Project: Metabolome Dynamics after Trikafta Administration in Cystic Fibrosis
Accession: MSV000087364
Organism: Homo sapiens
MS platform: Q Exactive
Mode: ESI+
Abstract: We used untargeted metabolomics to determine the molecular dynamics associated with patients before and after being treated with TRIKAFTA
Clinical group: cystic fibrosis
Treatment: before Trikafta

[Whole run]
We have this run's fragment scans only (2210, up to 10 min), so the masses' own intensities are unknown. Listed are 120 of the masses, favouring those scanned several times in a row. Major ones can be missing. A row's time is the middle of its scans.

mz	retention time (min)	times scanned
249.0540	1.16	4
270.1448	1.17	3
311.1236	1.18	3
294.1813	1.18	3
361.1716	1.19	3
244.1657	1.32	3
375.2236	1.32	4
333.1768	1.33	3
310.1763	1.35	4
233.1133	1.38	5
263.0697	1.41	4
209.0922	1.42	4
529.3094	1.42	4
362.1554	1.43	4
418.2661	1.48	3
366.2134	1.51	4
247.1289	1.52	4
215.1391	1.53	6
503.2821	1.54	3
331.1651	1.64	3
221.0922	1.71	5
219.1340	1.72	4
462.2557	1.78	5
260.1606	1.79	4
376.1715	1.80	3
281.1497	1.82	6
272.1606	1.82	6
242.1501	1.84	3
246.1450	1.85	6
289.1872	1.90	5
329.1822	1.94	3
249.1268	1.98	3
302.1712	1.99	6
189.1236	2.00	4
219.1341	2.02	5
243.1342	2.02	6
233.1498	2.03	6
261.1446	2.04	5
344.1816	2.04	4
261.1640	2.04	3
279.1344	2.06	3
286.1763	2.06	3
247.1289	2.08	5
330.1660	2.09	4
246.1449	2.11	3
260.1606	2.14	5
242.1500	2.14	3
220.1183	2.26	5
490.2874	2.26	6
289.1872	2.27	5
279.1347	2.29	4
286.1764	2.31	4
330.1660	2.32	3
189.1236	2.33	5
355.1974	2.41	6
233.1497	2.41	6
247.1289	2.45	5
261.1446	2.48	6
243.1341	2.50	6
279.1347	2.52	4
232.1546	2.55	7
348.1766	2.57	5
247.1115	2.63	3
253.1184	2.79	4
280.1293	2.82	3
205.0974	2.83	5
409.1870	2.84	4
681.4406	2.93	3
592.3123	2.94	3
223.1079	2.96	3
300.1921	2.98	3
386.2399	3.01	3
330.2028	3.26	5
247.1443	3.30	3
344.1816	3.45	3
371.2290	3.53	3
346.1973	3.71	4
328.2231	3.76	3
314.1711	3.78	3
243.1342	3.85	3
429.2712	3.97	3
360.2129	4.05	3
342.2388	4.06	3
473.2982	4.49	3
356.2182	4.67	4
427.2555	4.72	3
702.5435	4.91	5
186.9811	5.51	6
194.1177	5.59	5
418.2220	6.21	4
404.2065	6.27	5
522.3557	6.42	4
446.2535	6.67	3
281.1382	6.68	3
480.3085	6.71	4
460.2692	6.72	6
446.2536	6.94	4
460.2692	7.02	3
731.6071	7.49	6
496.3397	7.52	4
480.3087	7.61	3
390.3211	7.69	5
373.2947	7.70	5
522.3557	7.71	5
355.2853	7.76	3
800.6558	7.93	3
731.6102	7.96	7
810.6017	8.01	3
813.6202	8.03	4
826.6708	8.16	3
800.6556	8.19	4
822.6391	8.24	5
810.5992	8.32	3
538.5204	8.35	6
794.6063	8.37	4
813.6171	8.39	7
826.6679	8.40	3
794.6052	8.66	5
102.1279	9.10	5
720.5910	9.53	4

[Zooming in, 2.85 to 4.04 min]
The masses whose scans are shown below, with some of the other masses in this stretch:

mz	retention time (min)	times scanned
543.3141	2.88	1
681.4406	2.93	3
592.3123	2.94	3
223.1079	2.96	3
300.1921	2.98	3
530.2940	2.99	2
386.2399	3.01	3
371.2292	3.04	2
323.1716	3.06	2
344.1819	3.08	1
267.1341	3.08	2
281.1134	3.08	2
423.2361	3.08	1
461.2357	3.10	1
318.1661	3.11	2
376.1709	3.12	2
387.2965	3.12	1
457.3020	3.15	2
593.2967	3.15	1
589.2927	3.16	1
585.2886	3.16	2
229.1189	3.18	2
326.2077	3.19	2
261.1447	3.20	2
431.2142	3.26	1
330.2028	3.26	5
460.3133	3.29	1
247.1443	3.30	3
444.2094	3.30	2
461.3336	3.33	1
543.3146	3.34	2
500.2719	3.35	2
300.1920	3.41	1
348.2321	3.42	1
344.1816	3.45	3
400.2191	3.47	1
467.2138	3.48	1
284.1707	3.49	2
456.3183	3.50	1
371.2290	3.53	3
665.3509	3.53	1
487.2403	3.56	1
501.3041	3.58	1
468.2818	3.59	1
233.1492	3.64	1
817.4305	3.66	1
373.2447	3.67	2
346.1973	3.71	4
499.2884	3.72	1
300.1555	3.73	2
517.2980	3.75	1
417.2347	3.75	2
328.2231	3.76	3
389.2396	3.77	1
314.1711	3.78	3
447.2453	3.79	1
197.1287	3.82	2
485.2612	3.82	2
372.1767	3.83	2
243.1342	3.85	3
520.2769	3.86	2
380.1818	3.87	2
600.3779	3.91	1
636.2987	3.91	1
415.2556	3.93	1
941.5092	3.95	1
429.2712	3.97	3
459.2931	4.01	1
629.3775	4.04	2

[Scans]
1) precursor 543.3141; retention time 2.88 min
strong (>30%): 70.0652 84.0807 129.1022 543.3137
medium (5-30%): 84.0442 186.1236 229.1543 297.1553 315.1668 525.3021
Ion C24H43N6O8+, likely [M+H]+ of C24H42N6O8; structure open. (p = 0.99).
Ranked candidates for C24H42N6O8 [M+H]+: 9% CC(C)CC(NC(=O)C1CCCN1C(=O)C(CCCCN)NC(=O)CNC(=O)C(N)CCC(=O)O)C(=O)O (in silico); 3% CCC(C)C(NC(=O)C1CCCN1C(=O)C(CCCCN)NC(=O)CNC(=O)C(N)CCC(=O)O)C(=O)O (in silico); 88% not listed
Annotated peaks: 70.0652 = C4H8N+; 84.0442 = C4H6NO+; 84.0807 = C5H10N+; 129.1022 = C6H13N2O+; 186.1236 = C8H16N3O2+; 229.1543 = C11H21N2O3+; 315.1668 = C13H23N4O5+; 525.3021 = C24H41N6O7+ (H2O lost); 543.3137 = C24H43N6O8+ (precursor)

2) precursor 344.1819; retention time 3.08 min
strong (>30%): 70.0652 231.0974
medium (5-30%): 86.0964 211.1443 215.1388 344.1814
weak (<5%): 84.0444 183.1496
Ion C15H26N3O6+, likely [M+H]+ of C15H25N3O6; structure open. (p = 0.97).
Ranked candidates for C15H25N3O6 [M+H]+: 49% Ile-Asp-Pro, CCC(C)C(N)C(=O)NC(CC(=O)O)C(=O)N1CCCC1C(=O)O; 11% Leu-Asp-Pro, CC(C)CC(N)C(=O)NC(CC(=O)O)C(=O)N1CCCC1C(=O)O; 40% not listed
Annotated peaks: 70.0652 = C4H8N+; 84.0444 = C4H6NO+; 86.0964 = C5H12N+; 183.1496 = C10H19N2O+; 211.1443 = C11H19N2O2+; 215.1388 = C10H19N2O3+; 231.0974 = C9H15N2O5+; 344.1814 = C15H26N3O6+ (precursor)

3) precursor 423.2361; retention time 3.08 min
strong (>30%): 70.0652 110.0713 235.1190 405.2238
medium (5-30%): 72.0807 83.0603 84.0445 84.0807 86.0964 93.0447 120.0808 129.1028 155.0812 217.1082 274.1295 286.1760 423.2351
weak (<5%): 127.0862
Ion C19H31N6O5+, likely [M+H]+ of C19H30N6O5; structure open. (p = 1.00).
Ranked candidates for C19H30N6O5 [M+H]+: 9% CC(C)CC(NC(=O)CNC(=O)C1CCCN1C(=O)C(N)Cc1cnc[nH]1)C(=O)O (in silico); 6% CCC(C)C(NC(=O)CNC(=O)C1CCCN1C(=O)C(N)Cc1cnc[nH]1)C(=O)O (in silico); 85% not listed
Annotated peaks: 70.0652 = C4H8N+; 72.0807 = C4H10N+; 83.0603 = C4H7N2+; 84.0445 = C4H6NO+; 84.0807 = C5H10N+; 86.0964 = C5H12N+; 93.0447 = C5H5N2+; 110.0713 = C5H8N3+; 120.0808 = C8H10N+; 127.0862 = C6H11N2O+; 129.1028 = C6H13N2O+; 155.0812 = C7H11N2O2+; 217.1082 = C11H13N4O+; 235.1190 = C11H15N4O2+; 274.1295 = C13H16N5O2+; 286.1760 = C13H24N3O4+; 405.2238 = C19H29N6O4+ (H2O lost); 423.2351 = C19H31N6O5+ (precursor)

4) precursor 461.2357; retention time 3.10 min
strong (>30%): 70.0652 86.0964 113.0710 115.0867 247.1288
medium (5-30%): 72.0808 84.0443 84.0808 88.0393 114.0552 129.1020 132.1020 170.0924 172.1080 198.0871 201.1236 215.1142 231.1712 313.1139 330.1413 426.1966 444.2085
Ion C18H33N6O8+, likely [M+H]+ of C18H32N6O8; structure open. (p = 1.00).
Annotated peaks: 70.0652 = C4H8N+; 72.0808 = C4H10N+; 84.0443 = C4H6NO+; 84.0808 = C5H10N+; 86.0964 = C5H12N+; 88.0393 = C3H6NO2+; 113.0710 = C5H9N2O+; 114.0552 = C5H8NO2+; 115.0867 = C5H11N2O+; 129.1020 = C6H13N2O+; 132.1020 = C6H14NO2+; 170.0924 = C7H12N3O2+; 172.1080 = C7H14N3O2+; 198.0871 = C8H12N3O3+; 201.1236 = C9H17N2O3+; 215.1142 = C8H15N4O3+; 231.1712 = C11H23N2O3+; 247.1288 = C10H19N2O5+; 313.1139 = C12H17N4O6+; 330.1413 = C12H20N5O6+; 426.1966 = C18H28N5O7+ (H2O + NH3 lost); 444.2085 = C18H30N5O8+ (NH3 lost)

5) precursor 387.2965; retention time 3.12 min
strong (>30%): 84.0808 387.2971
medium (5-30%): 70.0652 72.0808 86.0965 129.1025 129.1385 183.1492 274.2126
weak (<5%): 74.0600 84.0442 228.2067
Ion C19H39N4O4+, likely [M+H]+ of C19H38N4O4; structure open. (p = 0.96). Class: Carboxylic acids and derivatives.
Annotated peaks: 70.0652 = C4H8N+; 72.0808 = C4H10N+; 74.0600 = C3H8NO+; 84.0442 = C4H6NO+; 84.0808 = C5H10N+; 86.0965 = C5H12N+; 129.1025 = C6H13N2O+; 129.1385 = C7H17N2+; 183.1492 = C10H19N2O+; 228.2067 = C12H26N3O+; 274.2126 = C13H28N3O3+; 387.2971 = C19H39N4O4+ (precursor)

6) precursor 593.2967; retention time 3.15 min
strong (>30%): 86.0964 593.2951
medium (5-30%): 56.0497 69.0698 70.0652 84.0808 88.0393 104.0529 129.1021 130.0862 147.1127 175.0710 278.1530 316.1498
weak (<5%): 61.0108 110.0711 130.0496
Composition C24H45N6O9S+; not identified further. (p = 0.99). Class: Polypeptides.
Annotated peaks: 56.0497 = C3H6N+; 61.0108 = C2H5S+; 69.0698 = C5H9+; 70.0652 = C4H8N+; 84.0808 = C5H10N+; 86.0964 = C5H12N+; 88.0393 = C3H6NO2+; 104.0529 = C4H10NS+; 110.0711 = C5H8N3+; 129.1021 = C6H13N2O+; 130.0496 = C5H8NO3+; 130.0862 = C6H12NO2+; 147.1127 = C6H15N2O2+; 175.0710 = C6H11N2O4+; 316.1498 = C13H22N3O6+; 593.2951 = C24H45N6O9S+ (precursor)

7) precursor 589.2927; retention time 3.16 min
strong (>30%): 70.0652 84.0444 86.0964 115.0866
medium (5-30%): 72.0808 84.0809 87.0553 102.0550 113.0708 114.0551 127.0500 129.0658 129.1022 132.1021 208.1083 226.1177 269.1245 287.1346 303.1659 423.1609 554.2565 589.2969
Ion C23H41N8O10+, likely [M+H]+ of C23H40N8O10; structure open. (p = 0.99).
Annotated peaks: 70.0652 = C4H8N+; 72.0808 = C4H10N+; 84.0444 = C4H6NO+; 84.0809 = C5H10N+; 86.0964 = C5H12N+; 87.0553 = C3H7N2O+; 102.0550 = C4H8NO2+; 113.0708 = C5H9N2O+; 114.0551 = C5H8NO2+; 115.0866 = C5H11N2O+; 127.0500 = C5H7N2O2+; 129.0658 = C5H9N2O2+; 129.1022 = C6H13N2O+; 132.1021 = C6H14NO2+; 208.1083 = C10H14N3O2+; 226.1177 = C10H16N3O3+; 303.1659 = C12H23N4O5+; 554.2565 = C23H36N7O9+ (H2O + NH3 lost); 589.2969 = C23H41N8O10+ (precursor)

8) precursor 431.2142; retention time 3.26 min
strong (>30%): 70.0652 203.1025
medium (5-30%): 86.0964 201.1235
Ion C18H31N4O8+, likely [M+H]+ of C18H30N4O8; structure open. (p = 0.99). Class: Polypeptides.
Ranked candidates for C18H30N4O8 [M+H]+: 11% CCC(C)C(NC(=O)C(N)CC(=O)O)C(=O)N1CCCC1C(=O)NC(CO)C(=O)O (in silico); 6% CC(C)CC(NC(=O)C(N)CC(=O)O)C(=O)N1CCCC1C(=O)NC(CO)C(=O)O (in silico); 83% not listed
Annotated peaks: 70.0652 = C4H8N+; 86.0964 = C5H12N+; 201.1235 = C9H17N2O3+; 203.1025 = C8H15N2O4+

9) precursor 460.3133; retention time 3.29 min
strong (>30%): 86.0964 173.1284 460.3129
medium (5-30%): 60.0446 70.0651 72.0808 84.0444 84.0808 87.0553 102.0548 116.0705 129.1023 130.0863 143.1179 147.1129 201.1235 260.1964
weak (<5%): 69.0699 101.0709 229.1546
Ion C21H42N5O6+, likely [M+H]+ of C21H41N5O6; structure open. (p = 0.97). Class: Polypeptides.
Annotated peaks: 60.0446 = C2H6NO+; 69.0699 = C5H9+; 70.0651 = C4H8N+; 72.0808 = C4H10N+; 84.0444 = C4H6NO+; 84.0808 = C5H10N+; 86.0964 = C5H12N+; 87.0553 = C3H7N2O+; 101.0709 = C4H9N2O+; 102.0548 = C4H8NO2+; 116.0705 = C5H10NO2+; 129.1023 = C6H13N2O+; 130.0863 = C6H12NO2+; 143.1179 = C7H15N2O+; 147.1129 = C6H15N2O2+; 173.1284 = C8H17N2O2+; 201.1235 = C9H17N2O3+; 229.1546 = C11H21N2O3+; 260.1964 = C12H26N3O3+; 460.3129 = C21H42N5O6+ (precursor)

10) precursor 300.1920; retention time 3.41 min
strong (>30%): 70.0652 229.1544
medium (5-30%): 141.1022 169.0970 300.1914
Ion C14H26N3O4+, likely [M+H]+ of C14H25N3O4; structure open. (p = 0.99).
Ranked candidates for C14H25N3O4 [M+H]+: 48% Ala-Pro-Ile, CCC(C)C(NC(=O)C1CCCN1C(=O)C(C)N)C(=O)O; 12% Ala-Pro-Leu, CC(C)CC(NC(=O)C1CCCN1C(=O)C(C)N)C(=O)O; 40% not listed
Annotated peaks: 70.0652 = C4H8N+; 141.1022 = C7H13N2O+; 169.0970 = C8H13N2O2+; 229.1544 = C11H21N2O3+ (C3H5NO lost); 300.1914 = C14H26N3O4+ (precursor)

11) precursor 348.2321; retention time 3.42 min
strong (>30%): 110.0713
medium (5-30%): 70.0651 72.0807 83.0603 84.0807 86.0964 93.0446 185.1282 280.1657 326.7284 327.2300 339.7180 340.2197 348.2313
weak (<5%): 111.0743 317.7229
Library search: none. No formula scored well. Low-mass fragments fit 110.0713 C5H8N3+, 93.0446 C5H5N2+, 86.0964 C5H12N+, 84.0807 C5H10N+, 83.0603 C4H7N2+, 72.0807 C4H10N+, 70.0651 C4H8N+.

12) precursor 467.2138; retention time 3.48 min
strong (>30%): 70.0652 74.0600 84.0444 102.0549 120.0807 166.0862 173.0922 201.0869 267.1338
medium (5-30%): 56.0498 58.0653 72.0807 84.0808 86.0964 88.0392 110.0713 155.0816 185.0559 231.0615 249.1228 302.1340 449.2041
Ion C21H31N4O8+, likely [M+H]+ of C21H30N4O8; structure open. (p = 0.99). Class: Polypeptides.
Ranked candidates for C21H30N4O8 [M+H]+: 46% CC(N)C(=O)NC(CCC(=O)O)C(=O)NC(C(=O)NC(Cc1ccccc1)C(=O)O)C(C)O; 54% not listed
Annotated peaks: 56.0498 = C3H6N+; 58.0653 = C3H8N+; 70.0652 = C4H8N+; 72.0807 = C4H10N+; 74.0600 = C3H8NO+; 84.0444 = C4H6NO+; 84.0808 = C5H10N+; 86.0964 = C5H12N+; 88.0392 = C3H6NO2+; 102.0549 = C4H8NO2+; 110.0713 = C5H8N3+; 120.0807 = C8H10N+; 155.0816 = C7H11N2O2+; 166.0862 = C9H12NO2+; 173.0922 = C7H13N2O3+; 185.0559 = C7H9N2O4+; 201.0869 = C8H13N2O4+; 231.0615 = C8H11N2O6+; 249.1228 = C13H17N2O3+; 267.1338 = C13H19N2O4+; 302.1340 = C12H20N3O6+; 449.2041 = C21H29N4O7+ (H2O lost)

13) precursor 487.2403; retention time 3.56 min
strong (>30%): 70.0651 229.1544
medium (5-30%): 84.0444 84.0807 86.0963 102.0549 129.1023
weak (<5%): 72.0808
Composition C21H35N4O9+; not identified further. (p = 1.00).
Annotated peaks: 70.0651 = C4H8N+; 72.0808 = C4H10N+; 84.0444 = C4H6NO+; 84.0807 = C5H10N+; 86.0963 = C5H12N+; 102.0549 = C4H8NO2+; 129.1023 = C6H13N2O+; 229.1544 = C11H21N2O3+

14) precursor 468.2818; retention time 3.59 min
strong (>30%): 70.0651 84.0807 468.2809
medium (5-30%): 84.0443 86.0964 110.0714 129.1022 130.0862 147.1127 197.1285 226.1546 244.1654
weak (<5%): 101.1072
Composition C22H38N5O6+; not identified further. (p = 1.00).
Annotated peaks: 70.0651 = C4H8N+; 84.0443 = C4H6NO+; 84.0807 = C5H10N+; 86.0964 = C5H12N+; 101.1072 = C5H13N2+; 110.0714 = C5H8N3+; 129.1022 = C6H13N2O+; 130.0862 = C6H12NO2+; 147.1127 = C6H15N2O2+; 197.1285 = C10H17N2O2+; 226.1546 = C11H20N3O2+; 244.1654 = C11H22N3O3+; 468.2809 = C22H38N5O6+ (precursor)

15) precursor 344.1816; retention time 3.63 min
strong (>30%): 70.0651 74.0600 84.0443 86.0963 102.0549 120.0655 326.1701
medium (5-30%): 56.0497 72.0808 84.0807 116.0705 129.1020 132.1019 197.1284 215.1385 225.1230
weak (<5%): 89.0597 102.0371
Composition C15H26N3O6+; not identified further. (p = 1.00).
Annotated peaks: 56.0497 = C3H6N+; 70.0651 = C4H8N+; 72.0808 = C4H10N+; 74.0600 = C3H8NO+; 84.0443 = C4H6NO+; 84.0807 = C5H10N+; 86.0963 = C5H12N+; 89.0597 = C4H9O2+; 102.0549 = C4H8NO2+; 116.0705 = C5H10NO2+; 120.0655 = C4H10NO3+; 129.1020 = C6H13N2O+; 132.1019 = C6H14NO2+; 197.1284 = C10H17N2O2+; 215.1385 = C10H19N2O3+; 225.1230 = C11H17N2O3+; 326.1701 = C15H24N3O5+ (H2O lost)

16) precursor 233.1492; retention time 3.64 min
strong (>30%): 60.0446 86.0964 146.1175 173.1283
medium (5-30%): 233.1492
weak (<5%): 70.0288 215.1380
Level 3: related to the [M+H]+ ion of Serylleucine, CC(C)CC(NC(=O)C(N)CO)C(=O)O, with +CH2 (+14.0157 Da). Formula C10H20N2O4, [M+H]+. Suggests one more CH2 (methylated form or homolog). Treat the relationship as a lead only.
Annotated peaks: 60.0446 = C2H6NO+; 70.0288 = C3H4NO+; 86.0964 = C5H12N+; 146.1175 = C7H16NO2+ (C3H5NO2 lost); 173.1283 = C8H17N2O2+ (C2H4O2 lost); 215.1380 = C10H19N2O3+ (H2O lost); 233.1492 = C10H21N2O4+ (precursor)

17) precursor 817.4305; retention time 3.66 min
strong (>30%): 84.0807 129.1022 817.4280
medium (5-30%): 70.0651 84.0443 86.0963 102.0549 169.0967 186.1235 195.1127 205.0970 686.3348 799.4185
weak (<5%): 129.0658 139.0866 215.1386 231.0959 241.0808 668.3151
Ion C35H61N8O14+, likely [M+H]+ of C35H60N8O14; structure open. (p = 0.92).
Annotated peaks: 70.0651 = C4H8N+; 84.0443 = C4H6NO+; 84.0807 = C5H10N+; 86.0963 = C5H12N+; 102.0549 = C4H8NO2+; 129.0658 = C5H9N2O2+; 129.1022 = C6H13N2O+; 139.0866 = C7H11N2O+; 169.0967 = C8H13N2O2+; 186.1235 = C8H16N3O2+; 195.1127 = C10H15N2O2+; 205.0970 = C11H13N2O2+; 215.1386 = C10H19N2O3+; 668.3151 = C30H46N5O12+; 799.4185 = C35H59N8O13+ (H2O lost); 817.4280 = C35H61N8O14+ (precursor)

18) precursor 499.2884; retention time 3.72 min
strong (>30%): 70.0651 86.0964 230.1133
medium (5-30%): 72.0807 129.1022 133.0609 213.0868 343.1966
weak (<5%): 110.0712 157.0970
Ion C22H39N6O7+, likely [M+H]+ of C22H38N6O7; structure open. (p = 1.00).
Annotated peaks: 70.0651 = C4H8N+; 72.0807 = C4H10N+; 86.0964 = C5H12N+; 110.0712 = C5H8N3+; 129.1022 = C6H13N2O+; 133.0609 = C4H9N2O3+; 157.0970 = C7H13N2O2+; 213.0868 = C9H13N2O4+; 230.1133 = C9H16N3O4+; 343.1966 = C15H27N4O5+

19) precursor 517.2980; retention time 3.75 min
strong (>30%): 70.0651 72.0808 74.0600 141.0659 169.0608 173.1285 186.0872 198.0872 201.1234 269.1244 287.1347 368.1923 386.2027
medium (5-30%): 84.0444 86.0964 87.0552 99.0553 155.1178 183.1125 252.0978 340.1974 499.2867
[M+H]+ of C22H40N6O8; a weak lead is CC(C)CC(NC(=O)C(NC(=O)C(NC(=O)C(CC(N)=O)NC(=O)C(C)N)C(C)O)C(C)C)C(=O)O or something close to it. (p = 0.51).
Ranked candidates for C22H40N6O8 [M+H]+: 11% CC(C)CC(NC(=O)C(NC(=O)C(NC(=O)C(CC(N)=O)NC(=O)C(C)N)C(C)O)C(C)C)C(=O)O; 89% not listed
Annotated peaks: 70.0651 = C4H8N+; 72.0808 = C4H10N+; 74.0600 = C3H8NO+; 84.0444 = C4H6NO+; 86.0964 = C5H12N+; 87.0552 = C3H7N2O+; 99.0553 = C4H7N2O+; 141.0659 = C6H9N2O2+; 155.1178 = C8H15N2O+; 169.0608 = C7H9N2O3+; 173.1285 = C8H17N2O2+; 183.1125 = C9H15N2O2+; 186.0872 = C7H12N3O3+; 198.0872 = C8H12N3O3+; 201.1234 = C9H17N2O3+; 252.0978 = C11H14N3O4+; 287.1347 = C11H19N4O5+; 368.1923 = C16H26N5O5+; 386.2027 = C16H28N5O6+; 499.2867 = C22H39N6O7+ (H2O lost)

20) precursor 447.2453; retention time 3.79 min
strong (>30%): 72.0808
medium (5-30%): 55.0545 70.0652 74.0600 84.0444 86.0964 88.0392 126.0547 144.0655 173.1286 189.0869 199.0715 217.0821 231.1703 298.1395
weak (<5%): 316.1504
Ion C19H35N4O8+, likely [M+H]+ of C19H34N4O8; structure open. (p = 0.99).
Annotated peaks: 55.0545 = C4H7+; 70.0652 = C4H8N+; 72.0808 = C4H10N+; 74.0600 = C3H8NO+; 84.0444 = C4H6NO+; 86.0964 = C5H12N+; 88.0392 = C3H6NO2+; 126.0547 = C6H8NO2+; 144.0655 = C6H10NO3+; 173.1286 = C8H17N2O2+; 189.0869 = C7H13N2O4+; 199.0715 = C8H11N2O4+; 217.0821 = C8H13N2O5+; 231.1703 = C11H23N2O3+; 298.1395 = C13H20N3O5+; 316.1504 = C13H22N3O6+

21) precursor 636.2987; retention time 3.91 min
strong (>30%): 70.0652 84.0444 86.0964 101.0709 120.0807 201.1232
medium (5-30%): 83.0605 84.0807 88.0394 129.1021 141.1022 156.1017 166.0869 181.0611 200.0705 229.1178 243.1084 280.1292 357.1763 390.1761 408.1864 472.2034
Ion C28H42N7O10+, likely [M+H]+ of C28H41N7O10; structure open. (p = 1.00). Class: Polypeptides.
Ranked candidates for C28H41N7O10 [M+H]+: 20% CC(C)CC(NC(=O)C(N)CC(=O)O)C(=O)NC(CCC(N)=O)C(=O)NC(CC(N)=O)C(=O)NC(Cc1ccccc1)C(=O)O (in silico); 80% not listed
Annotated peaks: 70.0652 = C4H8N+; 83.0605 = C4H7N2+; 84.0444 = C4H6NO+; 84.0807 = C5H10N+; 86.0964 = C5H12N+; 88.0394 = C3H6NO2+; 101.0709 = C4H9N2O+; 120.0807 = C8H10N+; 129.1021 = C6H13N2O+; 141.1022 = C7H13N2O+; 156.1017 = C8H14NO2+; 166.0869 = C9H12NO2+; 181.0611 = C8H9N2O3+; 200.0705 = C12H10NO2+; 201.1232 = C9H17N2O3+; 229.1178 = C10H17N2O4+; 472.2034 = C19H30N5O9+

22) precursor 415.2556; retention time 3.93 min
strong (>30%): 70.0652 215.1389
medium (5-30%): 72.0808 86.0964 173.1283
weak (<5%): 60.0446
Ion C19H35N4O6+, likely [M+H]+ of C19H34N4O6; structure open. (p = 0.99).
Ranked candidates for C19H34N4O6 [M+H]+: 8% CCC(C)C(NC(=O)C(N)CO)C(=O)N1CCCC1C(=O)NC(C(=O)O)C(C)C (in silico); 4% CC(C)CC(NC(=O)C(N)CO)C(=O)N1CCCC1C(=O)NC(C(=O)O)C(C)C (in silico); 88% not listed
Annotated peaks: 60.0446 = C2H6NO+; 70.0652 = C4H8N+; 72.0808 = C4H10N+; 86.0964 = C5H12N+; 173.1283 = C8H17N2O2+; 215.1389 = C10H19N2O3+

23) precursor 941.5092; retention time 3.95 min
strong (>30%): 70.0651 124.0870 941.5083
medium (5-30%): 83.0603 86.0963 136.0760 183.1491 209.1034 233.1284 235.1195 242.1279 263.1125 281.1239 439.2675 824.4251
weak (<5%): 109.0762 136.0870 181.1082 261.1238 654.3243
Ion C45H69N10O12+, likely [M+H]+ of C45H68N10O12; structure open. (p = 0.93).
Annotated peaks: 70.0651 = C4H8N+; 83.0603 = C4H7N2+; 86.0963 = C5H12N+; 109.0762 = C6H9N2+; 124.0870 = C6H10N3+; 136.0760 = C8H10NO+; 136.0870 = C7H10N3+; 181.1082 = C8H13N4O+; 183.1491 = C10H19N2O+; 209.1034 = C9H13N4O2+; 233.1284 = C13H17N2O2+; 235.1195 = C11H15N4O2+; 242.1279 = C14H16N3O+; 261.1238 = C14H17N2O3+; 941.5083 = C45H69N10O12+ (precursor)

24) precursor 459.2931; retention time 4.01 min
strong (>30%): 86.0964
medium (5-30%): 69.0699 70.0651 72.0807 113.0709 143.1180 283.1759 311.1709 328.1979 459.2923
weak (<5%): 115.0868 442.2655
Ion C20H39N6O6+, likely [M+H]+ of C20H38N6O6; structure open. (p = 0.93).
Annotated peaks: 69.0699 = C5H9+; 70.0651 = C4H8N+; 72.0807 = C4H10N+; 86.0964 = C5H12N+; 113.0709 = C5H9N2O+; 115.0868 = C5H11N2O+; 143.1180 = C7H15N2O+; 283.1759 = C13H23N4O3+; 311.1709 = C14H23N4O4+; 328.1979 = C14H26N5O4+; 442.2655 = C20H36N5O6+ (NH3 lost); 459.2923 = C20H39N6O6+ (precursor)

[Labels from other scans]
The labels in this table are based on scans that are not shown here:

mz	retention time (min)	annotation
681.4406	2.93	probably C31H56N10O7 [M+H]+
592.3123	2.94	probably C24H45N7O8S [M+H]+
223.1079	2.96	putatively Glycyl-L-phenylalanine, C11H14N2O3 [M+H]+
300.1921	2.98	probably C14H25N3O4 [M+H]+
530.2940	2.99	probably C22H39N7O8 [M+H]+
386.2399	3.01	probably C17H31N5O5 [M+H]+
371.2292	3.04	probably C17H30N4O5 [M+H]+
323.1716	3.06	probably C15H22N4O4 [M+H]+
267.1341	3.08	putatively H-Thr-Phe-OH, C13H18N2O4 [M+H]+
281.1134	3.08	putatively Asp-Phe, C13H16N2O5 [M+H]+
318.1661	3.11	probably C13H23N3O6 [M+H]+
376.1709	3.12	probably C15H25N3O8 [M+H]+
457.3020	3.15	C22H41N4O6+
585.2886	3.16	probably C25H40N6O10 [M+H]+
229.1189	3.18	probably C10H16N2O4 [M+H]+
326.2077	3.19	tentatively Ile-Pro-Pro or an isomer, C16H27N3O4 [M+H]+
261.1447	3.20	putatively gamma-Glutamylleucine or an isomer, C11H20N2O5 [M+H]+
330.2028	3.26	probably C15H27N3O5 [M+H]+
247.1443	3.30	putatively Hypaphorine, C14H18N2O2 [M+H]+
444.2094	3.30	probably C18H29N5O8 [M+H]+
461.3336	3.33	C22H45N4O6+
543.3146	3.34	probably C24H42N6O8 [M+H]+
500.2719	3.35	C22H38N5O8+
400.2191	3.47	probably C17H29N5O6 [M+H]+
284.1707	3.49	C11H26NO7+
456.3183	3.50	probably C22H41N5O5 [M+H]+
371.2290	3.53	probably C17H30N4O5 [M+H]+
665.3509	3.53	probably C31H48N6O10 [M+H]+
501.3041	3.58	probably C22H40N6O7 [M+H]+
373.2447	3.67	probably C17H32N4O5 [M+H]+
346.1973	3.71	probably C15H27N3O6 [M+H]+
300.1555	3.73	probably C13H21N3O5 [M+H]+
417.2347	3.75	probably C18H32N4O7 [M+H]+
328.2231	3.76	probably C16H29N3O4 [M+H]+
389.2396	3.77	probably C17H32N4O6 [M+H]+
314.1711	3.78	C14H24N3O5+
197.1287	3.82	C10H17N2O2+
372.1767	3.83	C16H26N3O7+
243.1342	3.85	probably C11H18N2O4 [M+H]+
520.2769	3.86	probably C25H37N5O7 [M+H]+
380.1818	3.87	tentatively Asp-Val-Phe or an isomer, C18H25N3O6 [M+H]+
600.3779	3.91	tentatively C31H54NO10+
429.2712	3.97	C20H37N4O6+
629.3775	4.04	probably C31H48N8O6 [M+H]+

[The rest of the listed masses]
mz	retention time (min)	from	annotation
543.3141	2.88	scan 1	probably C24H42N6O8 [M+H]+
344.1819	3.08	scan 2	probably C15H25N3O6 [M+H]+
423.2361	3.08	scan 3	probably C19H30N6O5 [M+H]+
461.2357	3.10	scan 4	probably C18H32N6O8 [M+H]+
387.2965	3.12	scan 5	probably C19H38N4O4 [M+H]+
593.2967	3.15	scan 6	C24H45N6O9S+
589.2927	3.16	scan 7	probably C23H40N8O10 [M+H]+
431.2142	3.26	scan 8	probably C18H30N4O8 [M+H]+
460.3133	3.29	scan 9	probably C21H41N5O6 [M+H]+
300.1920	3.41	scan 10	probably C14H25N3O4 [M+H]+
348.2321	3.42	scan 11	unassigned
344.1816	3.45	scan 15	C15H26N3O6+
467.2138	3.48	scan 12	probably C21H30N4O8 [M+H]+
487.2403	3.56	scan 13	C21H35N4O9+
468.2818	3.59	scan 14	C22H38N5O6+
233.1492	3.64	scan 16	probably C10H20N2O4 [M+H]+
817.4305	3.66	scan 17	probably C35H60N8O14 [M+H]+
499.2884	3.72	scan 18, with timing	probably [M+H-H2O]+ of the molecule that gives 517.2980 (C22H40N6O8)
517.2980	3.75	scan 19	tentatively CC(C)CC(NC(=O)C(NC(=O)C(NC(=O)C(CC(N)=O)NC(=O)C(C)N)C(C)O)C(C)C)C(=O)O or an isomer, C22H40N6O8 [M+H]+
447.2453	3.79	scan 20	probably C19H34N4O8 [M+H]+
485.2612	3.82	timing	probably [2M+H]+ of the molecule that gives 243.1342 (C11H18N2O4)
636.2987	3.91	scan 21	probably C28H41N7O10 [M+H]+
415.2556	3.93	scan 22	probably C19H34N4O6 [M+H]+
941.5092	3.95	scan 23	probably C45H68N10O12 [M+H]+
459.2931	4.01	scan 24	probably C20H38N6O6 [M+H]+

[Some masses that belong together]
- At 3.75 min, 2 masses probably come from one molecule, tentatively CC(C)CC(NC(=O)C(NC(=O)C(NC(=O)C(CC(N)=O)NC(=O)C(C)N)C(C)O)C(C)C)C(=O)O or an isomer (C22H40N6O8): 517.2980 [M+H]+ and 499.2884 [M+H-H2O]+.
- At 3.85 min, 2 masses probably come from one molecule, C11H18N2O4: 243.1342 [M+H]+ and 485.2612 [2M+H]+.